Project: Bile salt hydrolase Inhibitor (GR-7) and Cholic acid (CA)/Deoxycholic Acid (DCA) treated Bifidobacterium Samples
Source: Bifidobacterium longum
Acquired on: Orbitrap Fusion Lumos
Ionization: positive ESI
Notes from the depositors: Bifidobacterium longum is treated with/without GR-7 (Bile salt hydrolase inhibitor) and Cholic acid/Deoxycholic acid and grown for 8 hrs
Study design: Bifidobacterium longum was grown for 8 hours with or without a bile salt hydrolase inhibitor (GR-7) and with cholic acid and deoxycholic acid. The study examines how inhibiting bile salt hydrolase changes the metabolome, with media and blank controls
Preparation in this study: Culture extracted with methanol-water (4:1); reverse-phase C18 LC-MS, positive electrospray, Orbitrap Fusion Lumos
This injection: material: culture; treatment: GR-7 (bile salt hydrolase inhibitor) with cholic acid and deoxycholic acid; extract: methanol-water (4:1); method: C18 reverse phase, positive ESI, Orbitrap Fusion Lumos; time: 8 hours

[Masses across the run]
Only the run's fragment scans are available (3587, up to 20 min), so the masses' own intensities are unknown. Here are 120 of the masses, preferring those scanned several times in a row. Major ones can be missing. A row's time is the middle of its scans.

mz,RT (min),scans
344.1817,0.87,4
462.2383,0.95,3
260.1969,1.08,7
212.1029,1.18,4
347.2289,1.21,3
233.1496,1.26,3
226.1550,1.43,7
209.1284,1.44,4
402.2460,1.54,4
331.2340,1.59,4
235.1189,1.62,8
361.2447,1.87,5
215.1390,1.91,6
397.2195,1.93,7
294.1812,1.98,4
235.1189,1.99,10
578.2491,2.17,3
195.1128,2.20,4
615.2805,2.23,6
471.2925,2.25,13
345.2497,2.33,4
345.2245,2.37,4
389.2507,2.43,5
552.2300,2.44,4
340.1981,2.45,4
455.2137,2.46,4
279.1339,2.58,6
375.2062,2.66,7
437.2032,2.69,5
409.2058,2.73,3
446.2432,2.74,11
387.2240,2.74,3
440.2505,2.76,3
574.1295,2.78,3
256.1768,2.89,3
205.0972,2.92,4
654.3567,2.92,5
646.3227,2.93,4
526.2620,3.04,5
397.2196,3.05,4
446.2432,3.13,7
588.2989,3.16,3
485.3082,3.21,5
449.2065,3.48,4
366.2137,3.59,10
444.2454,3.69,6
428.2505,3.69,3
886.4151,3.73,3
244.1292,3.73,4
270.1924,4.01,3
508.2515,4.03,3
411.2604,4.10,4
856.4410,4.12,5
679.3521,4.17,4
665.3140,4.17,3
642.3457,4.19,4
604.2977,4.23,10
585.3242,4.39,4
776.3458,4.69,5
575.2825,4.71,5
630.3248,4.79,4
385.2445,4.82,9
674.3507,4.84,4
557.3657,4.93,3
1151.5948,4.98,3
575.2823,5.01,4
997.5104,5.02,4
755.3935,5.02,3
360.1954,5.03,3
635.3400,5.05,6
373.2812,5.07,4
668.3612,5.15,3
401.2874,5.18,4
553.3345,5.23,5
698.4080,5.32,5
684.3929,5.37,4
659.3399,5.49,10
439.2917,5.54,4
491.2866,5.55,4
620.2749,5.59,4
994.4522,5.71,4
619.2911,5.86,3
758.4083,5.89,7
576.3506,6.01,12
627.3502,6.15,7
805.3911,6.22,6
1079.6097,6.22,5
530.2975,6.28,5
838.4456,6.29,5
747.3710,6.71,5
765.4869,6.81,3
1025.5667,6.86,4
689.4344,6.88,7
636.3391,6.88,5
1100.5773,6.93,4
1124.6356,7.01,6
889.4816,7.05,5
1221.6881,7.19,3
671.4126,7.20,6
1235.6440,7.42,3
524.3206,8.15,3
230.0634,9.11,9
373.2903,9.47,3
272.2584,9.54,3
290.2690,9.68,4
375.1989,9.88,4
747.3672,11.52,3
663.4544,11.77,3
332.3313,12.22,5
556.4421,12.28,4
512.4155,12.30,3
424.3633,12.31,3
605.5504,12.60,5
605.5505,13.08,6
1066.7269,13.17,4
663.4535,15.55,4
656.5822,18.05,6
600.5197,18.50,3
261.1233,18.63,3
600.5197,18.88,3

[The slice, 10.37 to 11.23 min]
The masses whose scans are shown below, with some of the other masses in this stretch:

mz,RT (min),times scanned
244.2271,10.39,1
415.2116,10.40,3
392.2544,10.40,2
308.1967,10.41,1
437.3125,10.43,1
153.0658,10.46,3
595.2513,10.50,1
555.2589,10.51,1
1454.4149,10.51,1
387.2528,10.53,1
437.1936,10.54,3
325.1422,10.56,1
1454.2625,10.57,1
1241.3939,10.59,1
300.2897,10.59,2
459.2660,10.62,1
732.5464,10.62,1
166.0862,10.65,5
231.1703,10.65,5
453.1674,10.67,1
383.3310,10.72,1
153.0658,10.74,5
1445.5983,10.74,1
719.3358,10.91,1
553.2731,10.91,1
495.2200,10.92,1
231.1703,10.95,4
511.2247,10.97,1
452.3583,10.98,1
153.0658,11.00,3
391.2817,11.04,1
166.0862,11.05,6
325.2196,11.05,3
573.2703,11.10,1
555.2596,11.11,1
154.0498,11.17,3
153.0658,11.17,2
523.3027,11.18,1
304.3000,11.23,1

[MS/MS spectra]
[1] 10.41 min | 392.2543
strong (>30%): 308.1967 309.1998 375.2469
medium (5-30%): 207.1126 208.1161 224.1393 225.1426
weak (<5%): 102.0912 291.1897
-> Ion formula C21H34N3O4+; adduct and structure open. A better scan would help confirm this. Some main peaks are unassigned, so the spectrum may be mixed.

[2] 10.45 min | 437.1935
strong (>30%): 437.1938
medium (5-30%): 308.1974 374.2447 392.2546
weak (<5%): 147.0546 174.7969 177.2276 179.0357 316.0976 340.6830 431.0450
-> Ion formula C24H30NaO6+; adduct and structure open. A better scan would help confirm this.

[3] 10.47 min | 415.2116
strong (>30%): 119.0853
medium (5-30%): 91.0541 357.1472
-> Ion formula C24H31O6+; adduct and structure open. Confidence 0.97.
Peak formulas, by exact mass:
119.0853 = C9H11+
91.0541 = C7H7+

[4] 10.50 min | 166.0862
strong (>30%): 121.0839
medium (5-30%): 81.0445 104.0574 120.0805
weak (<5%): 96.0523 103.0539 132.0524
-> Ion formula C9H12NO2+; adduct and structure open. Some main peaks are unassigned, so the spectrum may be mixed.

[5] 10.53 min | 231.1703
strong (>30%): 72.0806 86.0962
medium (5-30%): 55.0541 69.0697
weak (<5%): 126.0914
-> Tentatively H-Ile-Val-OH, CCC(C)C(N)C(=O)NC(C(=O)O)C(C)C or a related isomer (C11H22N2O3, [M+H]+). Confidence 0.57. Likely class: Carboxylic acids and derivatives.
Peak formulas, by exact mass:
86.0962 = C5H12N+ (loss of C6H11NO3)
72.0806 = C4H10N+ (loss of C7H13NO3)
69.0697 = C5H9+ (loss of C6H14N2O3)
55.0541 = C4H7+ (loss of C7H16N2O3)
Structure candidates for C11H22N2O3 [M+H]+, most likely first:
29% H-Ile-Val-OH, CCC(C)C(N)C(=O)NC(C(=O)O)C(C)C
6% Leucylvaline, CC(C)CC(N)C(=O)NC(C(=O)O)C(C)C
65% not listed

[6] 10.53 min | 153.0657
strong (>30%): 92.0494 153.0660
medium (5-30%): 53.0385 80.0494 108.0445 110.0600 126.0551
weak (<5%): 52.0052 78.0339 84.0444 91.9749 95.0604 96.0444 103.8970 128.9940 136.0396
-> [M+H]+ of C7H8N2O2, probably N1-Methyl-4-pyridone-3-carboxamide, Cn1ccc(=O)c(C(N)=O)c1. Confidence 0.76. Likely class: Pyridines and derivatives.
Peak formulas, by exact mass:
153.0660 = precursor
136.0396 = C7H6NO2+ (loss of NH3)
126.0551 = C6H8NO2+ (loss of HCN)
110.0600 = C6H8NO+ (loss of HNCO)
108.0445 = C6H6NO+ (loss of CH3NO)
96.0444 = C5H6NO+ (loss of C2H3NO)
95.0604 = C5H7N2+ (loss of C2H2O2)
92.0494 = C6H6N+ (loss of CH3NO2)
84.0444 = C4H6NO+ (loss of C3H3NO)
80.0494 = C5H6N+ (loss of C2H3NO2)
78.0339 = C5H4N+ (loss of C2H5NO2)
53.0385 = C4H5+ (loss of C3H4N2O2)
Structure candidates for C7H8N2O2 [M+H]+, most likely first:
76% N1-Methyl-4-pyridone-3-carboxamide, Cn1ccc(=O)c(C(N)=O)c1
19% N1-Methyl-2-pyridone-5-carboxamide, Cn1cc(C(N)=O)ccc1=O
5% not listed

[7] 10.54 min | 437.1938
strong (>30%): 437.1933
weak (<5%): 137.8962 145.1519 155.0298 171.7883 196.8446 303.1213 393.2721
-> Ion formula C24H30NaO6+; adduct and structure open. A better scan would help confirm this.

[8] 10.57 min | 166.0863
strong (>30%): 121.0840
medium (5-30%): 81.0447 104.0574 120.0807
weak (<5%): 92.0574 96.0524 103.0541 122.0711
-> Ion formula C9H12NO2+; adduct and structure open. Some main peaks are unassigned, so the spectrum may be mixed.

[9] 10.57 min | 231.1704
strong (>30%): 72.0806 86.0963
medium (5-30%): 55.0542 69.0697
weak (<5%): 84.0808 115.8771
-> Tentatively H-Ile-Val-OH, CCC(C)C(N)C(=O)NC(C(=O)O)C(C)C or a related isomer (C11H22N2O3, [M+H]+). Confidence 0.57. Likely class: Carboxylic acids and derivatives.
Peak formulas, by exact mass:
86.0963 = C5H12N+ (loss of C6H11NO3)
84.0808 = C5H10N+ (loss of C6H13NO3)
72.0806 = C4H10N+ (loss of C7H13NO3)
69.0697 = C5H9+ (loss of C6H14N2O3)
55.0542 = C4H7+ (loss of C7H16N2O3)
Structure candidates for C11H22N2O3 [M+H]+, most likely first:
29% H-Ile-Val-OH, CCC(C)C(N)C(=O)NC(C(=O)O)C(C)C
6% Leucylvaline, CC(C)CC(N)C(=O)NC(C(=O)O)C(C)C
65% not listed

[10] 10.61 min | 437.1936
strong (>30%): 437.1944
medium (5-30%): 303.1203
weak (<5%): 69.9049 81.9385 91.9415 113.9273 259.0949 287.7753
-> Ion formula C24H30NaO6+; adduct and structure open. A better scan would help confirm this.

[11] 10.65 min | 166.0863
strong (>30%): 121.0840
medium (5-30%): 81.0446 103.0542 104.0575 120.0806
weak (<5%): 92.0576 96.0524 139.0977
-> Ion formula C9H12NO2+; adduct and structure open. Some main peaks are unassigned, so the spectrum may be mixed.

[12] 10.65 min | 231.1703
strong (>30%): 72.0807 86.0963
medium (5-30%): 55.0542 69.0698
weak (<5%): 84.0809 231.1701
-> Tentatively H-Ile-Val-OH, CCC(C)C(N)C(=O)NC(C(=O)O)C(C)C or a related isomer (C11H22N2O3, [M+H]+). Confidence 0.57. Likely class: Carboxylic acids and derivatives.
Peak formulas, by exact mass:
231.1701 = precursor
86.0963 = C5H12N+ (loss of C6H11NO3)
72.0807 = C4H10N+ (loss of C7H13NO3)
69.0698 = C5H9+ (loss of C6H14N2O3)
55.0542 = C4H7+ (loss of C7H16N2O3)
Structure candidates for C11H22N2O3 [M+H]+, most likely first:
29% H-Ile-Val-OH, CCC(C)C(N)C(=O)NC(C(=O)O)C(C)C
6% Leucylvaline, CC(C)CC(N)C(=O)NC(C(=O)O)C(C)C
65% not listed

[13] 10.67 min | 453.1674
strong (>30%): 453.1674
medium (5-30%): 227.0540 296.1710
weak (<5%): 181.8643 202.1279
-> Ion formula probably C24H30KO6+. Another ion of the same compound would help confirm this.

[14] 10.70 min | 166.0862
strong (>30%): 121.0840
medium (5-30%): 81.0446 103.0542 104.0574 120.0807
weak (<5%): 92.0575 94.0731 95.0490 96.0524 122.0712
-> Ion formula C9H12NO2+; adduct and structure open. Some main peaks are unassigned, so the spectrum may be mixed.

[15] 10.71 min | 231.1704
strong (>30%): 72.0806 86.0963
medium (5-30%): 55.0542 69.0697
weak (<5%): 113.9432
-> Tentatively ValylIsoleucine, CCC(C)C(NC(=O)C(N)C(C)C)C(=O)O or a related isomer (C11H22N2O3, [M+H]+). Confidence 0.55. Likely class: Carboxylic acids and derivatives.
Peak formulas, by exact mass:
86.0963 = C5H12N+ (loss of C6H11NO3)
72.0806 = C4H10N+ (loss of C7H13NO3)
69.0697 = C5H9+ (loss of C6H14N2O3)
55.0542 = C4H7+ (loss of C7H16N2O3)

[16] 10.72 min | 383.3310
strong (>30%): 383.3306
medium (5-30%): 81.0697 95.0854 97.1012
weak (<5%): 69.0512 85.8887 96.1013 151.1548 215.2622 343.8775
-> Ion formula probably C27H43O+. Confidence 0.51.
Peak formulas, by exact mass:
383.3306 = precursor
97.1012 = C7H13+
95.0854 = C7H11+
81.0697 = C6H9+
Structure candidates for C27H42O [M+H]+, most likely first:
46% 3,5-cholestadien-7-one, CC(C)CCCC(C)C1CCC2C3C(=O)C=C4C=CCCC4(C)C3CCC12C
54% not listed

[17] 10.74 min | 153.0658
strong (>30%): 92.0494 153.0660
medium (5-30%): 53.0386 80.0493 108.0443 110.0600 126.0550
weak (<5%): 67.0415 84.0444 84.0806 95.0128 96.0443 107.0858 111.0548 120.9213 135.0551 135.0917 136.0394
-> [M+H]+ of C7H8N2O2, probably N1-Methyl-4-pyridone-3-carboxamide, Cn1ccc(=O)c(C(N)=O)c1. Confidence 0.75. Likely class: Pyridines and derivatives.
Peak formulas, by exact mass:
153.0660 = precursor
136.0394 = C7H6NO2+ (loss of NH3)
135.0551 = C7H7N2O+ (loss of H2O)
126.0550 = C6H8NO2+ (loss of HCN)
111.0548 = C5H7N2O+ (loss of C2H2O)
110.0600 = C6H8NO+ (loss of HNCO)
108.0443 = C6H6NO+ (loss of CH3NO)
96.0443 = C5H6NO+ (loss of C2H3NO)
95.0128 = C5H3O2+ (loss of C2H6N2)
92.0494 = C6H6N+ (loss of CH3NO2)
84.0444 = C4H6NO+ (loss of C3H3NO)
80.0493 = C5H6N+ (loss of C2H3NO2)
53.0386 = C4H5+ (loss of C3H4N2O2)
Structure candidates for C7H8N2O2 [M+H]+, most likely first:
75% N1-Methyl-4-pyridone-3-carboxamide, Cn1ccc(=O)c(C(N)=O)c1
19% N1-Methyl-2-pyridone-5-carboxamide, Cn1cc(C(N)=O)ccc1=O
6% not listed

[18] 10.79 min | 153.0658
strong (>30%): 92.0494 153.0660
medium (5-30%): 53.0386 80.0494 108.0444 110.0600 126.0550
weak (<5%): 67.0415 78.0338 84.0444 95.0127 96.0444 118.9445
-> [M+H]+ of C7H8N2O2, probably N1-Methyl-4-pyridone-3-carboxamide, Cn1ccc(=O)c(C(N)=O)c1. Confidence 0.77. Likely class: Pyridines and derivatives.
Peak formulas, by exact mass:
153.0660 = precursor
126.0550 = C6H8NO2+ (loss of HCN)
110.0600 = C6H8NO+ (loss of HNCO)
108.0444 = C6H6NO+ (loss of CH3NO)
96.0444 = C5H6NO+ (loss of C2H3NO)
95.0127 = C5H3O2+ (loss of C2H6N2)
92.0494 = C6H6N+ (loss of CH3NO2)
84.0444 = C4H6NO+ (loss of C3H3NO)
80.0494 = C5H6N+ (loss of C2H3NO2)
78.0338 = C5H4N+ (loss of C2H5NO2)
53.0386 = C4H5+ (loss of C3H4N2O2)
Structure candidates for C7H8N2O2 [M+H]+, most likely first:
77% N1-Methyl-4-pyridone-3-carboxamide, Cn1ccc(=O)c(C(N)=O)c1
19% N1-Methyl-2-pyridone-5-carboxamide, Cn1cc(C(N)=O)ccc1=O
4% not listed

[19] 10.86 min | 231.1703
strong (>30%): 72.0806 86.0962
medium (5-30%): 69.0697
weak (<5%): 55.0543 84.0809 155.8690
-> Tentatively H-Ile-Val-OH, CCC(C)C(N)C(=O)NC(C(=O)O)C(C)C or a related isomer (C11H22N2O3, [M+H]+). Confidence 0.57.
Peak formulas, by exact mass:
86.0962 = C5H12N+ (loss of C6H11NO3)
84.0809 = C5H10N+ (loss of C6H13NO3)
72.0806 = C4H10N+ (loss of C7H13NO3)
69.0697 = C5H9+ (loss of C6H14N2O3)
55.0543 = C4H7+ (loss of C7H16N2O3)
Structure candidates for C11H22N2O3 [M+H]+, most likely first:
29% H-Ile-Val-OH, CCC(C)C(N)C(=O)NC(C(=O)O)C(C)C
6% Leucylvaline, CC(C)CC(N)C(=O)NC(C(=O)O)C(C)C
65% not listed

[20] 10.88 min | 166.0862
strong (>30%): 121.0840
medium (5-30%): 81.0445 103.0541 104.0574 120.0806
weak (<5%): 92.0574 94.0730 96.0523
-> Ion formula C9H12NO2+; adduct and structure open. Some main peaks are unassigned, so the spectrum may be mixed.

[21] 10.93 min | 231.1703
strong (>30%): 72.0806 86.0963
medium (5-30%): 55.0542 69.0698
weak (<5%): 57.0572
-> Tentatively H-Ile-Val-OH, CCC(C)C(N)C(=O)NC(C(=O)O)C(C)C or a related isomer (C11H22N2O3, [M+H]+). Confidence 0.56. Likely class: Carboxylic acids and derivatives.
Peak formulas, by exact mass:
86.0963 = C5H12N+ (loss of C6H11NO3)
72.0806 = C4H10N+ (loss of C7H13NO3)
69.0698 = C5H9+ (loss of C6H14N2O3)
55.0542 = C4H7+ (loss of C7H16N2O3)
Structure candidates for C11H22N2O3 [M+H]+, most likely first:
29% H-Ile-Val-OH, CCC(C)C(N)C(=O)NC(C(=O)O)C(C)C
6% Leucylvaline, CC(C)CC(N)C(=O)NC(C(=O)O)C(C)C
65% not listed

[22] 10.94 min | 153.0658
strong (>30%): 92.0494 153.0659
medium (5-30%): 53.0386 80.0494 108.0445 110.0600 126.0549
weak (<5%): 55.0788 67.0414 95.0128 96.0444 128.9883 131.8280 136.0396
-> Level 3: C7H8N2O2 | [M+H]+ | Cn1ccc(=O)c(C(=N)O)c1 or isomer. (Organoheterocyclic compounds / Pyridines and derivatives).
Peak formulas, by exact mass:
153.0659 = precursor
136.0396 = C7H6NO2+ (loss of NH3)
108.0445 = C6H6NO+ (loss of CH3NO)
95.0128 = C5H3O2+ (loss of C2H6N2)
92.0494 = C6H6N+ (loss of CH3NO2)
80.0494 = C5H6N+ (loss of C2H3NO2)
53.0386 = C4H5+ (loss of C3H4N2O2)

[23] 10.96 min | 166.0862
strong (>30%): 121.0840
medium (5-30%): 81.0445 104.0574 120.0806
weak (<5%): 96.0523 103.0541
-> Ion formula C9H12NO2+; adduct and structure open. Some main peaks are unassigned, so the spectrum may be mixed.

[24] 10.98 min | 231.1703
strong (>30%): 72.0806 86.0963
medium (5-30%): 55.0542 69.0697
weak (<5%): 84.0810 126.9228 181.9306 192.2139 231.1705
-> Tentatively H-Ile-Val-OH, CCC(C)C(N)C(=O)NC(C(=O)O)C(C)C or a related isomer (C11H22N2O3, [M+H]+). Confidence 0.56.
Peak formulas, by exact mass:
231.1705 = precursor
86.0963 = C5H12N+ (loss of C6H11NO3)
72.0806 = C4H10N+ (loss of C7H13NO3)
69.0697 = C5H9+ (loss of C6H14N2O3)
55.0542 = C4H7+ (loss of C7H16N2O3)
Structure candidates for C11H22N2O3 [M+H]+, most likely first:
28% H-Ile-Val-OH, CCC(C)C(N)C(=O)NC(C(=O)O)C(C)C
6% Leucylvaline, CC(C)CC(N)C(=O)NC(C(=O)O)C(C)C
66% not listed

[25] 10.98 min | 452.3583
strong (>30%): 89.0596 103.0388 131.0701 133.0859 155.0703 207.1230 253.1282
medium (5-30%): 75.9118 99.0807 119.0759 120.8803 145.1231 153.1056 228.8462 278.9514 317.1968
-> Likely formula C23H46O7 ([M+NH4]+, ion C23H50NO7+). A better scan would help confirm this. Confidence 0.88.
Peak formulas, by exact mass:
253.1282 = C10H21O7+ (loss of C13H29N)
207.1230 = C9H19O5+
155.0703 = C8H11O3+
145.1231 = C8H17O2+
133.0859 = C6H13O3+
131.0701 = C6H11O3+
103.0388 = C4H7O3+
99.0807 = C6H11O+
89.0596 = C4H9O2+

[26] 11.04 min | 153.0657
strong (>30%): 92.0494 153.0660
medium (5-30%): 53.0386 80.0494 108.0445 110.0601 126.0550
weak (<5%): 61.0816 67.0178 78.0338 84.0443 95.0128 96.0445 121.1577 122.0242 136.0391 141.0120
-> C7H8N2O2, [M+H]+: N=C(O)c1cn(C)ccc1=O or an isomer (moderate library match).
Peak formulas, by exact mass:
153.0660 = precursor
136.0391 = C7H6NO2+ (loss of NH3)
108.0445 = C6H6NO+ (loss of CH3NO)
95.0128 = C5H3O2+ (loss of C2H6N2)
92.0494 = C6H6N+ (loss of CH3NO2)
84.0443 = C4H6NO+ (loss of C3H3NO)
80.0494 = C5H6N+ (loss of C2H3NO2)
78.0338 = C5H4N+ (loss of C2H5NO2)
67.0178 = C4H3O+ (loss of C3H6N2O)
53.0386 = C4H5+ (loss of C3H4N2O2)

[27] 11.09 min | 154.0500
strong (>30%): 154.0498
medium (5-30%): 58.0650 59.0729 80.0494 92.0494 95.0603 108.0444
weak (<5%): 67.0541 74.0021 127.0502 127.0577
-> Likely formula C7H7NO3 ([M+H]+, ion C7H8NO3+). Confidence 0.90.
Peak formulas, by exact mass:
154.0498 = precursor
108.0444 = C6H6NO+ (loss of CH2O2)
92.0494 = C6H6N+ (loss of CH2O3)
80.0494 = C5H6N+ (loss of C2H2O3)
67.0541 = C5H7+ (loss of C2HNO3)

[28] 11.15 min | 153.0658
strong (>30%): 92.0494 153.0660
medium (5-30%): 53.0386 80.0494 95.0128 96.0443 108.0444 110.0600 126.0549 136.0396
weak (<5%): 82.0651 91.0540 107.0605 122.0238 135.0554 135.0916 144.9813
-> [M+H]+ of C7H8N2O2; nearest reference n1(C)ccc(=O)c(C(=N)O)c1, or a close isomer.
Peak formulas, by exact mass:
153.0660 = precursor
136.0396 = C7H6NO2+ (loss of NH3)
108.0444 = C6H6NO+ (loss of CH3NO)
95.0128 = C5H3O2+ (loss of C2H6N2)
92.0494 = C6H6N+ (loss of CH3NO2)
80.0494 = C5H6N+ (loss of C2H3NO2)
53.0386 = C4H5+ (loss of C3H4N2O2)

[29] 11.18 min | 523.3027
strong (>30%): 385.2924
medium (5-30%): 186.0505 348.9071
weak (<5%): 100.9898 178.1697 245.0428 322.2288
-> Ion formula probably C30H44NaO6+.

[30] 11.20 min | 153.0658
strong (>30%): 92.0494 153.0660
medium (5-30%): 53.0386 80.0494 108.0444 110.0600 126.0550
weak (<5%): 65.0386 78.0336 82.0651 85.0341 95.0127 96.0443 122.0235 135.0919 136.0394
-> N1-Methyl-2-pyridone-5-carboxamide, Cn1cc(C(N)=O)ccc1=O or a close isomer (C7H8N2O2, [M+H]+). Confidence 0.96. Likely class: Pyridines and derivatives.
Peak formulas, by exact mass:
153.0660 = precursor
136.0394 = C7H6NO2+ (loss of NH3)
126.0550 = C6H8NO2+ (loss of HCN)
122.0235 = C6H4NO2+ (loss of CH5N)
110.0600 = C6H8NO+ (loss of HNCO)
108.0444 = C6H6NO+ (loss of CH3NO)
96.0443 = C5H6NO+ (loss of C2H3NO)
95.0127 = C5H3O2+ (loss of C2H6N2)
92.0494 = C6H6N+ (loss of CH3NO2)
82.0651 = C5H8N+ (loss of C2HNO2)
80.0494 = C5H6N+ (loss of C2H3NO2)
78.0336 = C5H4N+ (loss of C2H5NO2)
65.0386 = C5H5+ (loss of C2H4N2O2)
53.0386 = C4H5+ (loss of C3H4N2O2)
Structure candidates for C7H8N2O2 [M+H]+, most likely first:
47% N1-Methyl-2-pyridone-5-carboxamide, Cn1cc(C(N)=O)ccc1=O
53% not listed

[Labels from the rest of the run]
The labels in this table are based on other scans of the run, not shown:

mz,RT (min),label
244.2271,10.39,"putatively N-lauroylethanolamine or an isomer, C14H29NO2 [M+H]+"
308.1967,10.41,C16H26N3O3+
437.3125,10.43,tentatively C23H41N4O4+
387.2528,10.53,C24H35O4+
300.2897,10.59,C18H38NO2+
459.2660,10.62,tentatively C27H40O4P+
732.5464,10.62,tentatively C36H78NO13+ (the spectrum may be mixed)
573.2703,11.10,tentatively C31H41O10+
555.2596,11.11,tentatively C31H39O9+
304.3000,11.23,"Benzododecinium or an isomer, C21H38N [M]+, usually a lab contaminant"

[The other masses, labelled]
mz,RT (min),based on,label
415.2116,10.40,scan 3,C24H31O6+
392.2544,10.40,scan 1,probably C21H34N3O4+ (the spectrum may be mixed)
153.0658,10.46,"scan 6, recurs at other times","likely N1-Methyl-4-pyridone-3-carboxamide, C7H8N2O2 [M+H]+ (perhaps background, or a peak's tail)"
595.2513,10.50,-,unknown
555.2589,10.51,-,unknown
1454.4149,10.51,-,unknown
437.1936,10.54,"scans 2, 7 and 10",probably C24H30NaO6+
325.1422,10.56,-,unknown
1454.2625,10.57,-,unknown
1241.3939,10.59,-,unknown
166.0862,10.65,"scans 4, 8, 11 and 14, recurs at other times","probably C9H12NO2+ (the spectrum may be mixed) (perhaps background, or a peak's tail)"
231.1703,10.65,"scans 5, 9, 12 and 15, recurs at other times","tentatively H-Ile-Val-OH or an isomer, C11H22N2O3 [M+H]+ (perhaps background, or a peak's tail)"
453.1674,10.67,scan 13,tentatively C24H30KO6+
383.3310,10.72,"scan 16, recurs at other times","tentatively C27H43O+ (perhaps background, or a peak's tail)"
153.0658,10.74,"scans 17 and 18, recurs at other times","likely N1-Methyl-4-pyridone-3-carboxamide, C7H8N2O2 [M+H]+ (perhaps background, or a peak's tail)"
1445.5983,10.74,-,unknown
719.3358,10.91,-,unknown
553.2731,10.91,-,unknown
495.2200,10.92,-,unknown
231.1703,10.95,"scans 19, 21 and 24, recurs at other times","tentatively H-Ile-Val-OH or an isomer, C11H22N2O3 [M+H]+ (perhaps background, or a peak's tail)"
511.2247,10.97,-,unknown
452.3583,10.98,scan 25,probably C23H46O7 [M+NH4]+
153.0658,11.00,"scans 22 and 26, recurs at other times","tentatively Cn1ccc(=O)c(C(=N)O)c1 or an isomer, C7H8N2O2 [M+H]+ (perhaps background, or a peak's tail)"
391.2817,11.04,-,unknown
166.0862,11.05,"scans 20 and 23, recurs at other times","probably C9H12NO2+ (the spectrum may be mixed) (perhaps background, or a peak's tail)"
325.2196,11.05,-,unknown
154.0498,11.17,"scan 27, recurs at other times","probably C7H7NO3 [M+H]+ (perhaps background, or a peak's tail)"
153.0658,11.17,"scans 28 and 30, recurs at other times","N1-Methyl-2-pyridone-5-carboxamide or an isomer, C7H8N2O2 [M+H]+ (perhaps background, or a peak's tail)"
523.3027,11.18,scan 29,tentatively C30H44NaO6+